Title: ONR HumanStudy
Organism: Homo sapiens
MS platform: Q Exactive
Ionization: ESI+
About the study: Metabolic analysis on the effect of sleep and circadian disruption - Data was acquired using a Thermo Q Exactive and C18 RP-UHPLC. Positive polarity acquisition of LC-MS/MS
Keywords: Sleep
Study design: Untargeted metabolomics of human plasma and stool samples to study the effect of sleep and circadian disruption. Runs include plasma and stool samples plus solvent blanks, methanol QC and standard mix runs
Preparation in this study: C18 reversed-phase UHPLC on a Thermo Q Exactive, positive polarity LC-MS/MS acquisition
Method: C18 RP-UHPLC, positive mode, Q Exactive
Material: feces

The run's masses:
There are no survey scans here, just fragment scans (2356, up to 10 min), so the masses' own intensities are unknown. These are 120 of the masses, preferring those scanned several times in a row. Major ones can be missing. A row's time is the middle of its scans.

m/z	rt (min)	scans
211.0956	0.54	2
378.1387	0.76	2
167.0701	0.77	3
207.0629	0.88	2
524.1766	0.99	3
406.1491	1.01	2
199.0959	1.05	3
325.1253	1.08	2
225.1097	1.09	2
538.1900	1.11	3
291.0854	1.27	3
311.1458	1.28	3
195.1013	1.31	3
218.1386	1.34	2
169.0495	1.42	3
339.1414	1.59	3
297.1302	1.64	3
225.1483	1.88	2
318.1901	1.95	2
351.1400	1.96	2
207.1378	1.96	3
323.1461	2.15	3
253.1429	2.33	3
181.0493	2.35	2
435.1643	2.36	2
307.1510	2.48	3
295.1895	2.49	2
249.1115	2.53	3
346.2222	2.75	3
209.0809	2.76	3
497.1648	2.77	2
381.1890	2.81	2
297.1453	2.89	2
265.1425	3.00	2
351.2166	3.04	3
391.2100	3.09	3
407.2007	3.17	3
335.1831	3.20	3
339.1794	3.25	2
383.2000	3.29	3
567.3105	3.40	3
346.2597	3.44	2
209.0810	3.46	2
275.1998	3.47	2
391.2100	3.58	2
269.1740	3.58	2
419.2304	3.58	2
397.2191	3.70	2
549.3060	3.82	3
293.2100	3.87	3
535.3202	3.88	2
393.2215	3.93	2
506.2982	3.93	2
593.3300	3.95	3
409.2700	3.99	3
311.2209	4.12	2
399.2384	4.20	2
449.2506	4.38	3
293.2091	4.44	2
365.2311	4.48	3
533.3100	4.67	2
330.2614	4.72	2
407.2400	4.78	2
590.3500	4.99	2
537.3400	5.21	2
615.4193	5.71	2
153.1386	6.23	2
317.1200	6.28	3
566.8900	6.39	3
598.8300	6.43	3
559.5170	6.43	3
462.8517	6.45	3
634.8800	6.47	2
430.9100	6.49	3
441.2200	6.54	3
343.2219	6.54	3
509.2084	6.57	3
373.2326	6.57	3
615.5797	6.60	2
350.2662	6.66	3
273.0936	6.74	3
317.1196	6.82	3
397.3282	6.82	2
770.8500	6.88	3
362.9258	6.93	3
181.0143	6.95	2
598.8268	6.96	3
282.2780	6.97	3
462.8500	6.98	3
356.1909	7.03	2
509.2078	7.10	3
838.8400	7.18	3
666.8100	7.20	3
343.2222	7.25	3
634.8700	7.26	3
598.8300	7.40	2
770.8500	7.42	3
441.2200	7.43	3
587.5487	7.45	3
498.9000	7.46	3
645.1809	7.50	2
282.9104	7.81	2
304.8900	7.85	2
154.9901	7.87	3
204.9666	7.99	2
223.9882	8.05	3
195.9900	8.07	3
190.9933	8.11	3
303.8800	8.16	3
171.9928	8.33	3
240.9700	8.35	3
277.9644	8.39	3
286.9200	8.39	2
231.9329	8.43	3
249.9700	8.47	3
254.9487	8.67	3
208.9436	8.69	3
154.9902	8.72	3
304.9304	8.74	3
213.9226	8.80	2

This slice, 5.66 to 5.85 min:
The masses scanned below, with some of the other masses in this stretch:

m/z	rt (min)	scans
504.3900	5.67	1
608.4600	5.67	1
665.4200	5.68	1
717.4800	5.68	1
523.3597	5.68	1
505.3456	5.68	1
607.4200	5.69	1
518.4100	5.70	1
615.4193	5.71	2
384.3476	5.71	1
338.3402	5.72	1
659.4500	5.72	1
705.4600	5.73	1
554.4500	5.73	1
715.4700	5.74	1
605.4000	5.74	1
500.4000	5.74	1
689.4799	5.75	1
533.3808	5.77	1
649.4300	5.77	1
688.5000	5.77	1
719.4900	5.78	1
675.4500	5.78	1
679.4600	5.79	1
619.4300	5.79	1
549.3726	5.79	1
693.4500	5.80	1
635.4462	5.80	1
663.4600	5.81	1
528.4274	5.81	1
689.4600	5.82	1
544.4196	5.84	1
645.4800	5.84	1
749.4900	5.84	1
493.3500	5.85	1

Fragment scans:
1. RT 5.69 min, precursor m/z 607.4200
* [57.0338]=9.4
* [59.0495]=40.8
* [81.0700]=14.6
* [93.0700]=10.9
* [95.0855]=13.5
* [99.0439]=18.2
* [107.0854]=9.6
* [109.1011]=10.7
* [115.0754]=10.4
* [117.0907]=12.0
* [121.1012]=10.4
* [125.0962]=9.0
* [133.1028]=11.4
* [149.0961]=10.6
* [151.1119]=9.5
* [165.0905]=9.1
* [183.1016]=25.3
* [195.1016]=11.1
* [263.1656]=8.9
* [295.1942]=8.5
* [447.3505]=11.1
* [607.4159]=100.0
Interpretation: By mass alone: 109.1011 C8H13+, 107.0854 C8H11+, 95.0855 C7H11+, 93.0700 C7H9+, 81.0700 C6H9+, 59.0495 C3H7O+, 57.0338 C3H5O+. Ranked ion formulas (unconfirmed): C35H59O8+, score 0.34. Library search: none.

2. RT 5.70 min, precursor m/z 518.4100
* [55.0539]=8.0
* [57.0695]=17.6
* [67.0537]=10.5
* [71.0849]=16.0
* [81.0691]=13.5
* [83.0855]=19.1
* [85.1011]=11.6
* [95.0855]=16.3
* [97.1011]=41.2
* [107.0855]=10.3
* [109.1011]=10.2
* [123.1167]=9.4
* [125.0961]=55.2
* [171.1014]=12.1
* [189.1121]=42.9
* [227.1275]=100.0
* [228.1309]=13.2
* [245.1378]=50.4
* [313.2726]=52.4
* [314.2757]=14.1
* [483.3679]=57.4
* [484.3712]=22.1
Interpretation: Ion formula probably C28H56NO7+.
Peak assignments:
- 55.0539: C4H7+
- 57.0695: C4H9+
- 67.0537: C5H7+
- 71.0849: C5H11+
- 81.0691: C6H9+
- 83.0855: C6H11+
- 85.1011: C6H13+
- 95.0855: C7H11+
- 97.1011: C7H13+
- 107.0855: C8H11+
- 109.1011: C8H13+
- 123.1167: C9H15+
- 171.1014: C9H15O3+
- 189.1121: C9H17O4+
- 227.1275: C12H19O4+
- 245.1378: C12H21O5+
- 313.2726: C19H37O3+
- 483.3679: C28H51O6+ (H2O + NH3 lost)

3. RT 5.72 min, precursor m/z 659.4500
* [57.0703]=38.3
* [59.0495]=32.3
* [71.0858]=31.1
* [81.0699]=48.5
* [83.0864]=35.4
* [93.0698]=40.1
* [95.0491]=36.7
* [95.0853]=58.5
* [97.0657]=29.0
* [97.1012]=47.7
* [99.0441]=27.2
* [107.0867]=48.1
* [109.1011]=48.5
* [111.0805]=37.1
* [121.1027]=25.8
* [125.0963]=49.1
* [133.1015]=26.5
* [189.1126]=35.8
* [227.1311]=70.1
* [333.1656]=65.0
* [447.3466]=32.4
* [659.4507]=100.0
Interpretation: By mass alone: 109.1011 C8H13+, 107.0867 C8H11+, 97.1012 C7H13+, 97.0657 C6H9O+, 95.0853 C7H11+, 93.0698 C7H9+, 83.0864 C6H11+, 81.0699 C6H9+, 71.0858 C5H11+, 59.0495 C3H7O+, 57.0703 C4H9+. Formula: undetermined. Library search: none.

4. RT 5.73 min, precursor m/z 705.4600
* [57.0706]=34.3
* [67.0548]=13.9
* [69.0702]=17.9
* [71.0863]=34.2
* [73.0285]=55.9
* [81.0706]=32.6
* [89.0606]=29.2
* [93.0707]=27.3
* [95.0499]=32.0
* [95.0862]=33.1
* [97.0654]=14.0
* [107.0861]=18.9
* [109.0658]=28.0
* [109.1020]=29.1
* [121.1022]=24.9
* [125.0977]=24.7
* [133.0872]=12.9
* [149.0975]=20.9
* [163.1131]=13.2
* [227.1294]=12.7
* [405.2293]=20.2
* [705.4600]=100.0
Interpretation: Ion formula probably C38H66NaO10+. This ion alone may not settle the call.
Peak assignments:
- 57.0706: C4H9+
- 67.0548: C5H7+
- 69.0702: C5H9+
- 71.0863: C5H11+
- 73.0285: C3H5O2+
- 81.0706: C6H9+
- 93.0707: C7H9+
- 95.0499: C6H7O+
- 95.0862: C7H11+
- 97.0654: C6H9O+
- 107.0861: C8H11+
- 109.0658: C7H9O+
- 109.1020: C8H13+
- 227.1294: C12H19O4+
- 405.2293: C23H33O6+
- 705.4600: C38H66NaO10+ precursor

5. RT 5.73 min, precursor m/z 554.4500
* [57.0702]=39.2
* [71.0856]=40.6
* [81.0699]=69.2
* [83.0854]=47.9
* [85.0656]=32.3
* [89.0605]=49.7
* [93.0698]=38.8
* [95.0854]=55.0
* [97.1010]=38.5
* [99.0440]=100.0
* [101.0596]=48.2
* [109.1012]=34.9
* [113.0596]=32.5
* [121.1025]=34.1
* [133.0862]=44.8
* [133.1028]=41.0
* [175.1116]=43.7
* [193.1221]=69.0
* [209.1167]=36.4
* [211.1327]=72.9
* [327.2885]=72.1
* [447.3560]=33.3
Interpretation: By mass alone: 109.1012 C8H13+, 97.1010 C7H13+, 95.0854 C7H11+, 93.0698 C7H9+, 89.0605 C4H9O2+, 85.0656 C5H9O+, 83.0854 C6H11+, 81.0699 C6H9+, 71.0856 C5H11+, 57.0702 C4H9+. Often a marker: 89.0605 (polyethylene glycol unit); isomers are possible. Formula: undetermined. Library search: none.

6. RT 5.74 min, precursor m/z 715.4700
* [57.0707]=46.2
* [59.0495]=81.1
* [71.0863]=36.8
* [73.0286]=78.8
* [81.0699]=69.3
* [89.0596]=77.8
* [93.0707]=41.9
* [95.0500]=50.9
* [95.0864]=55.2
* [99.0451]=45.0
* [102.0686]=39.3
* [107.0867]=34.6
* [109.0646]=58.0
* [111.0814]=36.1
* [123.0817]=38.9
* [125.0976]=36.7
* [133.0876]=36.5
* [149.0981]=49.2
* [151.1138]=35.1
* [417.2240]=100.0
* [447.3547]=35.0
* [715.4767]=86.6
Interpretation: By mass alone: 111.0814 C7H11O+, 107.0867 C8H11+, 99.0451 C5H7O2+, 95.0864 C7H11+, 95.0500 C6H7O+, 93.0707 C7H9+, 89.0596 C4H9O2+, 81.0699 C6H9+, 73.0286 C3H5O2+, 71.0863 C5H11+, 59.0495 C3H7O+, 57.0707 C4H9+. Often a marker: 89.0596 (polyethylene glycol unit); isomers are possible. Formula: undetermined. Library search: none.

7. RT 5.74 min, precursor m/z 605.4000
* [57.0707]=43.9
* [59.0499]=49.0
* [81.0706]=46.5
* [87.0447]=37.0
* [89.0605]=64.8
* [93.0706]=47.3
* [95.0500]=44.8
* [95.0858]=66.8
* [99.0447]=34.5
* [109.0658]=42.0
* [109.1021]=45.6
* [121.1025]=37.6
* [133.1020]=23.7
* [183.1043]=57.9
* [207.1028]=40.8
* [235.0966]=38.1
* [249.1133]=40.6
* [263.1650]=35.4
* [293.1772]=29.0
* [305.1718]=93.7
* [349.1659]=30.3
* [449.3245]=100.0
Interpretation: By mass alone: 109.1021 C8H13+, 109.0658 C7H9O+, 95.0858 C7H11+, 95.0500 C6H7O+, 93.0706 C7H9+, 89.0605 C4H9O2+, 87.0447 C4H7O2+, 81.0706 C6H9+, 59.0499 C3H7O+, 57.0707 C4H9+. Often a marker: 89.0605 (polyethylene glycol unit); isomers are possible. Formula: undetermined. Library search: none.

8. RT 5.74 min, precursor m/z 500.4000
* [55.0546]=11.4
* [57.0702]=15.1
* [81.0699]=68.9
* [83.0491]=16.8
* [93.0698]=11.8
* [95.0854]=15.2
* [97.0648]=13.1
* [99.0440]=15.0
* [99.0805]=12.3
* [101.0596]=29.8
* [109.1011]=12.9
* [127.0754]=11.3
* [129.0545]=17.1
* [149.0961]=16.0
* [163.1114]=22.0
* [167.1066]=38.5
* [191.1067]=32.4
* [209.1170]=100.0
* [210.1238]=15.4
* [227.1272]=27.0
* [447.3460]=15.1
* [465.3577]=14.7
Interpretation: By mass alone: 109.1011 C8H13+, 95.0854 C7H11+, 93.0698 C7H9+, 81.0699 C6H9+, 57.0702 C4H9+, 55.0546 C4H7+. Formula: undetermined. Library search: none.

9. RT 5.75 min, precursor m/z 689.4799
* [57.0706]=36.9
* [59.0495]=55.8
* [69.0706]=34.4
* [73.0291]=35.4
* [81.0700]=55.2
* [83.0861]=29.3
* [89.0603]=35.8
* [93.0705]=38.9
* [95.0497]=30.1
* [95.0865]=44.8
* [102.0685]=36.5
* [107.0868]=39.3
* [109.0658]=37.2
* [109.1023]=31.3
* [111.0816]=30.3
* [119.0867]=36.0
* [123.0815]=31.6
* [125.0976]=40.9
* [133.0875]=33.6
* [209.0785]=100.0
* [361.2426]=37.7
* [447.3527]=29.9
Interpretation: By mass alone: 119.0867 C9H11+, 111.0816 C7H11O+, 109.1023 C8H13+, 109.0658 C7H9O+, 107.0868 C8H11+, 95.0865 C7H11+, 93.0705 C7H9+, 89.0603 C4H9O2+, 83.0861 C6H11+, 81.0700 C6H9+, 73.0291 C3H5O2+, 69.0706 C5H9+, 59.0495 C3H7O+, 57.0706 C4H9+. Often a marker: 89.0603 (polyethylene glycol unit); isomers are possible. Formula: undetermined. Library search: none.

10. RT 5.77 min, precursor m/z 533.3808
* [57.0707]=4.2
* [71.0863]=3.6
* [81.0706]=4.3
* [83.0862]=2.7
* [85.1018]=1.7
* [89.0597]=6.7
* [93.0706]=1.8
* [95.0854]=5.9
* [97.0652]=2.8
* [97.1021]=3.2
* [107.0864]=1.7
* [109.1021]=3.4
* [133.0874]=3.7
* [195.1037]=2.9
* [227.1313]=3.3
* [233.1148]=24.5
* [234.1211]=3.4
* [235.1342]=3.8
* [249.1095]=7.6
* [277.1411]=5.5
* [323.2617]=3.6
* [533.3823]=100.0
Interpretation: Ion formula probably C30H54NaO6+. This ion alone may not settle the call.
Peak assignments:
- 57.0707: C4H9+
- 71.0863: C5H11+
- 81.0706: C6H9+
- 83.0862: C6H11+
- 85.1018: C6H13+
- 93.0706: C7H9+
- 95.0854: C7H11+
- 97.0652: C6H9O+
- 97.1021: C7H13+
- 107.0864: C8H11+
- 109.1021: C8H13+
- 233.1148: C12H18NaO3+
- 235.1342: C14H19O3+
- 249.1095: C12H18NaO4+
- 533.3823: C30H54NaO6+ precursor

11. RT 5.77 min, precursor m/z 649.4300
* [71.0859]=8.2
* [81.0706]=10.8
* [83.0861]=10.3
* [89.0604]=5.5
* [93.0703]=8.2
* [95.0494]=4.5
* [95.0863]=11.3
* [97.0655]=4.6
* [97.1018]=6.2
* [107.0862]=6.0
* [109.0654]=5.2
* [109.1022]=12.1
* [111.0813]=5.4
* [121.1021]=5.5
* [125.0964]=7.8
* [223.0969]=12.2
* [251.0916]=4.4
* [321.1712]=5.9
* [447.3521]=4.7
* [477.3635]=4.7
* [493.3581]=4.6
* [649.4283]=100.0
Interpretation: Ion formula probably C37H61O9+.
Peak assignments:
- 71.0859: C5H11+
- 81.0706: C6H9+
- 83.0861: C6H11+
- 93.0703: C7H9+
- 95.0494: C6H7O+
- 95.0863: C7H11+
- 97.0655: C6H9O+
- 97.1018: C7H13+
- 107.0862: C8H11+
- 109.0654: C7H9O+
- 109.1022: C8H13+
- 111.0813: C7H11O+
- 223.0969: C12H15O4+
- 251.0916: C13H15O5+
- 321.1712: C18H25O5+
- 649.4283: C37H61O9+ precursor

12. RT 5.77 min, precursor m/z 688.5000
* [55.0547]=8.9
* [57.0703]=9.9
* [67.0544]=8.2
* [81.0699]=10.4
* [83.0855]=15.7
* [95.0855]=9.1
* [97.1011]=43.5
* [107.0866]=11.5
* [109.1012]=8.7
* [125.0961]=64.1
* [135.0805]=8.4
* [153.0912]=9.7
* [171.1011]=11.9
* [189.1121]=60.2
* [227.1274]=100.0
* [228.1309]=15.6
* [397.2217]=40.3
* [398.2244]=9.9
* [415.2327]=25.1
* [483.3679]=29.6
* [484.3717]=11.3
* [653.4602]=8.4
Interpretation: Ion formula probably C37H70NO10+.
Peak assignments:
- 55.0547: C4H7+
- 57.0703: C4H9+
- 67.0544: C5H7+
- 81.0699: C6H9+
- 83.0855: C6H11+
- 95.0855: C7H11+
- 97.1011: C7H13+
- 107.0866: C8H11+
- 109.1012: C8H13+
- 171.1011: C9H15O3+
- 189.1121: C9H17O4+
- 227.1274: C12H19O4+
- 415.2327: C21H35O8+
- 483.3679: C28H51O6+
- 653.4602: C37H65O9+ (H2O + NH3 lost)

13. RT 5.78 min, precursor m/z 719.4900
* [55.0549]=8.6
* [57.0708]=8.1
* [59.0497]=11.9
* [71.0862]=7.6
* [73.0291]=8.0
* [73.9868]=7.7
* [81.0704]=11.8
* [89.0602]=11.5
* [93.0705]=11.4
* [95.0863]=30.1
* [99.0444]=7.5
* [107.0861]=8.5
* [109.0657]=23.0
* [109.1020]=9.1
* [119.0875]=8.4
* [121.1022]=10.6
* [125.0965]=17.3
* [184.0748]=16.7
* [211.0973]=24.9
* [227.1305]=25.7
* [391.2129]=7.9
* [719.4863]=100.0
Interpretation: By mass alone: 109.1020 C8H13+, 109.0657 C7H9O+, 107.0861 C8H11+, 95.0863 C7H11+, 93.0705 C7H9+, 89.0602 C4H9O2+, 81.0704 C6H9+, 73.0291 C3H5O2+, 71.0862 C5H11+, 59.0497 C3H7O+, 57.0708 C4H9+, 55.0549 C4H7+. Often a marker: 89.0602 (polyethylene glycol unit); isomers are possible. Formula: undetermined. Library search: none.

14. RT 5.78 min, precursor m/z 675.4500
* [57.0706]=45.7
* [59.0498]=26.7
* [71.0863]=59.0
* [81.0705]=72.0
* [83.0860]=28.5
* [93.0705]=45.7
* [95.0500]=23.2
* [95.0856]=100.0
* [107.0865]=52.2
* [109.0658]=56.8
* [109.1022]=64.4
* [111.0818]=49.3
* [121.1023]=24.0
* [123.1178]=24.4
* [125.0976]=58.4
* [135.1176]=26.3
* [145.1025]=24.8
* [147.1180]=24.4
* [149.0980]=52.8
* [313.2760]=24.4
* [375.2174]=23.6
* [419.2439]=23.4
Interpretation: By mass alone: 147.1180 C11H15+, 135.1176 C10H15+, 123.1178 C9H15+, 111.0818 C7H11O+, 109.1022 C8H13+, 109.0658 C7H9O+, 107.0865 C8H11+, 95.0856 C7H11+, 95.0500 C6H7O+, 93.0705 C7H9+, 83.0860 C6H11+, 81.0705 C6H9+, 71.0863 C5H11+, 59.0498 C3H7O+, 57.0706 C4H9+. Formula: undetermined. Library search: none.

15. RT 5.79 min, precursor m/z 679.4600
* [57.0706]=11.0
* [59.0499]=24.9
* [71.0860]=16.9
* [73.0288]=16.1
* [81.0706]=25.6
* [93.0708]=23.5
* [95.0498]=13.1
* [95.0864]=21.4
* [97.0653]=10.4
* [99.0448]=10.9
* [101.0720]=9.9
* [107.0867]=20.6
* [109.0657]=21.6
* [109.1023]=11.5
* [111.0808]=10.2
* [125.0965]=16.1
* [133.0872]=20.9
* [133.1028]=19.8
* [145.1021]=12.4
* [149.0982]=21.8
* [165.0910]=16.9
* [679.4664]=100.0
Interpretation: By mass alone: 145.1021 C11H13+, 109.1023 C8H13+, 109.0657 C7H9O+, 107.0867 C8H11+, 101.0720 C4H9N2O+, 99.0448 C5H7O2+, 95.0864 C7H11+, 93.0708 C7H9+, 81.0706 C6H9+, 73.0288 C3H5O2+, 71.0860 C5H11+, 59.0499 C3H7O+, 57.0706 C4H9+. Formula: undetermined. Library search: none.

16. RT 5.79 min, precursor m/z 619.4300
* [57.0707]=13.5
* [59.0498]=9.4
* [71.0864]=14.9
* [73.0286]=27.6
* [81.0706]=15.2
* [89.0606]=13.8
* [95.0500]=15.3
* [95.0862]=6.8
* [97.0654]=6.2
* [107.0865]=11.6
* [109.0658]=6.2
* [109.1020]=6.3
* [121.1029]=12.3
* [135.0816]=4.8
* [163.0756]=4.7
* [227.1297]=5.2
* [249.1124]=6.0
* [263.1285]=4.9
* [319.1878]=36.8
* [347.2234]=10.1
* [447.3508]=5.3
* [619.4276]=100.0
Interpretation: By mass alone: 109.1020 C8H13+, 109.0658 C7H9O+, 107.0865 C8H11+, 95.0862 C7H11+, 95.0500 C6H7O+, 89.0606 C4H9O2+, 81.0706 C6H9+, 73.0286 C3H5O2+, 71.0864 C5H11+, 59.0498 C3H7O+, 57.0707 C4H9+. Often a marker: 89.0606 (polyethylene glycol unit); isomers are possible. Ranked ion formulas (unconfirmed): C35H59N2O7+, score 0.17. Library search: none.

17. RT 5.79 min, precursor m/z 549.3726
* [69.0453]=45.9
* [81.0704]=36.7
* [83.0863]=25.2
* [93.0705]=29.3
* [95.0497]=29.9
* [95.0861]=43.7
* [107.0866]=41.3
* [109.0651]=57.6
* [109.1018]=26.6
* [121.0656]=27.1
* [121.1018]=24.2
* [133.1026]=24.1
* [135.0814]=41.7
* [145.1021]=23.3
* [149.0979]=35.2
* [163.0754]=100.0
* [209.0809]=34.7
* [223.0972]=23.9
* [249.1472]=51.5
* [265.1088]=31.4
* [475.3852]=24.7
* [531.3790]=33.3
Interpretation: Ion formula probably C30H54NaO7+. This ion alone may not settle the call.
Peak assignments:
- 81.0704: C6H9+
- 83.0863: C6H11+
- 93.0705: C7H9+
- 95.0497: C6H7O+
- 95.0861: C7H11+
- 107.0866: C8H11+
- 109.0651: C7H9O+
- 109.1018: C8H13+
- 121.0656: C8H9O+
- 145.1021: C11H13+
- 163.0754: C10H11O2+
- 209.0809: C11H13O4+
- 223.0972: C12H15O4+
- 265.1088: C14H17O5+

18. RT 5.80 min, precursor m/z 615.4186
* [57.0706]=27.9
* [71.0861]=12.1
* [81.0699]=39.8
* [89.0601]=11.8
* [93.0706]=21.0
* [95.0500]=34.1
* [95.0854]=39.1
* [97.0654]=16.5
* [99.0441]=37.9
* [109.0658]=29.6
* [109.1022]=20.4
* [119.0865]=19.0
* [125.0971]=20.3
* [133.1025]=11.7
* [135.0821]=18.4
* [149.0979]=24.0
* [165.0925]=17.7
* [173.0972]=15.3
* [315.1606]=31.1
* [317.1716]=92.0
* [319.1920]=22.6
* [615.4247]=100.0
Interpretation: Ion formula probably C35H60NaO7+. This scan alone may not settle the call.
Peak assignments:
- 57.0706: C4H9+
- 71.0861: C5H11+
- 81.0699: C6H9+
- 93.0706: C7H9+
- 95.0500: C6H7O+
- 95.0854: C7H11+
- 97.0654: C6H9O+
- 99.0441: C5H7O2+
- 109.0658: C7H9O+
- 109.1022: C8H13+
- 119.0865: C9H11+
- 173.0972: C12H13O+
- 315.1606: C19H23O4+
- 317.1716: C17H26NaO4+
- 319.1920: C19H27O4+
- 615.4247: C35H60NaO7+ precursor

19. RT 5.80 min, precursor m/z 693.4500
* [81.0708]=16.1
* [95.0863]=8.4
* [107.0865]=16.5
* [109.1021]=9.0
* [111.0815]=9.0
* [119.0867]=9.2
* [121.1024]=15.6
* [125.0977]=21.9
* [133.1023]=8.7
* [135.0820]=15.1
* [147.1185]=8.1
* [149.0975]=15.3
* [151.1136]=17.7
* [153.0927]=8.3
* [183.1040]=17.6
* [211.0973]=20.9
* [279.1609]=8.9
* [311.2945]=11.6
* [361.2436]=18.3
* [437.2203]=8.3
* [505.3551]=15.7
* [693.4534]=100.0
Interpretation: Ion formula probably C37H66NaO10+. Likely class: Glycerolipids. This scan alone may not settle the call.
Peak assignments:
- 81.0708: C6H9+
- 95.0863: C7H11+
- 107.0865: C8H11+
- 109.1021: C8H13+
- 111.0815: C7H11O+
- 119.0867: C9H11+
- 211.0973: C11H15O4+
- 279.1609: C16H23O4+
- 311.2945: C20H39O2+
- 505.3551: C30H49O6+
- 693.4534: C37H66NaO10+ precursor

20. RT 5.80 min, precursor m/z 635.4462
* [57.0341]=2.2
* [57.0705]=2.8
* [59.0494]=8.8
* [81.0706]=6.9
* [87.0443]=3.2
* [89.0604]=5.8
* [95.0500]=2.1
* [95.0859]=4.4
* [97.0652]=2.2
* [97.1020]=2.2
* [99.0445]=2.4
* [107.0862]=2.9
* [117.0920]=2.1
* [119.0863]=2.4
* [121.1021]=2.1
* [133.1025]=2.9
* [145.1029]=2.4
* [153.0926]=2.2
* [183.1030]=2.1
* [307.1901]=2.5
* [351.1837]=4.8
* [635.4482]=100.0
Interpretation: By mass alone: 119.0863 C9H11+, 117.0920 C6H13O2+, 107.0862 C8H11+, 97.1020 C7H13+, 95.0859 C7H11+, 95.0500 C6H7O+, 89.0604 C4H9O2+, 87.0443 C4H7O2+, 81.0706 C6H9+, 59.0494 C3H7O+, 57.0705 C4H9+, 57.0341 C3H5O+. Often a marker: 89.0604 (polyethylene glycol unit); isomers are possible. Formula: undetermined. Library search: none.

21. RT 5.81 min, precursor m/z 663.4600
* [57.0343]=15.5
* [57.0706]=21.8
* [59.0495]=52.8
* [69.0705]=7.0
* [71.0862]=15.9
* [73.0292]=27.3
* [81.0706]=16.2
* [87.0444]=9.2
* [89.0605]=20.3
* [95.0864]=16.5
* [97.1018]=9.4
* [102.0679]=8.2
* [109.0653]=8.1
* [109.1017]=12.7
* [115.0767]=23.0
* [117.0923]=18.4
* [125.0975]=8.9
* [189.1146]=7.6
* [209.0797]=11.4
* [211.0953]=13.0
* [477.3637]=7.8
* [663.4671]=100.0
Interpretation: By mass alone: 117.0923 C6H13O2+, 109.1017 C8H13+, 97.1018 C7H13+, 95.0864 C7H11+, 89.0605 C4H9O2+, 87.0444 C4H7O2+, 81.0706 C6H9+, 73.0292 C3H5O2+, 71.0862 C5H11+, 69.0705 C5H9+, 59.0495 C3H7O+, 57.0706 C4H9+, 57.0343 C3H5O+. Often a marker: 89.0605 (polyethylene glycol unit); isomers are possible. Formula: undetermined. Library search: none.

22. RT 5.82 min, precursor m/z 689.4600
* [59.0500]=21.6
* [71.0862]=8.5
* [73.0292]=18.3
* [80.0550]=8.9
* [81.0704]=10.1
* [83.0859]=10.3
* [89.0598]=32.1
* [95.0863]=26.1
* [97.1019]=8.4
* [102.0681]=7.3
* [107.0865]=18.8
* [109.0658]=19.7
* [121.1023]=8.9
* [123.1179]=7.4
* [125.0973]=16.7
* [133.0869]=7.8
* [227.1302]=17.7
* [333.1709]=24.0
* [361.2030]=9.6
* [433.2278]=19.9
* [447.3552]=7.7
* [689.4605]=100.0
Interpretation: By mass alone: 123.1179 C9H15+, 109.0658 C7H9O+, 107.0865 C8H11+, 97.1019 C7H13+, 95.0863 C7H11+, 89.0598 C4H9O2+, 83.0859 C6H11+, 81.0704 C6H9+, 73.0292 C3H5O2+, 71.0862 C5H11+, 59.0500 C3H7O+. Often a marker: 89.0598 (polyethylene glycol unit); isomers are possible. Formula: undetermined. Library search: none.

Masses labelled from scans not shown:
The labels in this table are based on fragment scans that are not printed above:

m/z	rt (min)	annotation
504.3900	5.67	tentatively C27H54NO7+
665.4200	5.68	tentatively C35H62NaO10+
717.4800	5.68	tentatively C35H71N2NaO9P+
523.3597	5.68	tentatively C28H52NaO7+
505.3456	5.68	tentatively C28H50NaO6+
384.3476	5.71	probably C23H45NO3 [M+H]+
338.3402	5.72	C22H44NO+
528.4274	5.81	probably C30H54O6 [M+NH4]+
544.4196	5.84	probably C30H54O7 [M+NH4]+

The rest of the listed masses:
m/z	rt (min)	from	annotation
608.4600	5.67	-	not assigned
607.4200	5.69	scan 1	not assigned
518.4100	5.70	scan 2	tentatively C28H56NO7+
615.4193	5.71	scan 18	tentatively C35H60NaO7+
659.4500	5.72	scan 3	not assigned
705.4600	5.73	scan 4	tentatively C38H66NaO10+
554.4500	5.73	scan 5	not assigned
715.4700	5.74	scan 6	not assigned
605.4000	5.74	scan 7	not assigned
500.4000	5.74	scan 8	not assigned
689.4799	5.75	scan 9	not assigned
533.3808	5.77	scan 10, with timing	probably [M+Na]+ of the molecule that gives 528.4274 (C30H54O6)
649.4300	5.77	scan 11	tentatively C37H61O9+
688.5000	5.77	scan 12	tentatively C37H70NO10+
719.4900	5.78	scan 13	not assigned
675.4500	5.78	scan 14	not assigned
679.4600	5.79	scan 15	not assigned
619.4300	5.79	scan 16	not assigned
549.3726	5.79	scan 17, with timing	probably [M+Na]+ of the molecule that gives 544.4196 (C30H54O7)
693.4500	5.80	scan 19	tentatively C37H66NaO10+
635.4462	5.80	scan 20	not assigned
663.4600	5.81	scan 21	not assigned
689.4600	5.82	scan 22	not assigned
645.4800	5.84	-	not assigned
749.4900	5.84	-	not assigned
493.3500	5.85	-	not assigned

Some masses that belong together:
- At 5.81 min, 2 masses probably come from one molecule, C30H54O6: 528.4274 [M+NH4]+ and 533.3808 [M+Na]+.
- At 5.84 min, 2 masses probably come from one molecule, C30H54O7: 544.4196 [M+NH4]+ and 549.3726 [M+Na]+.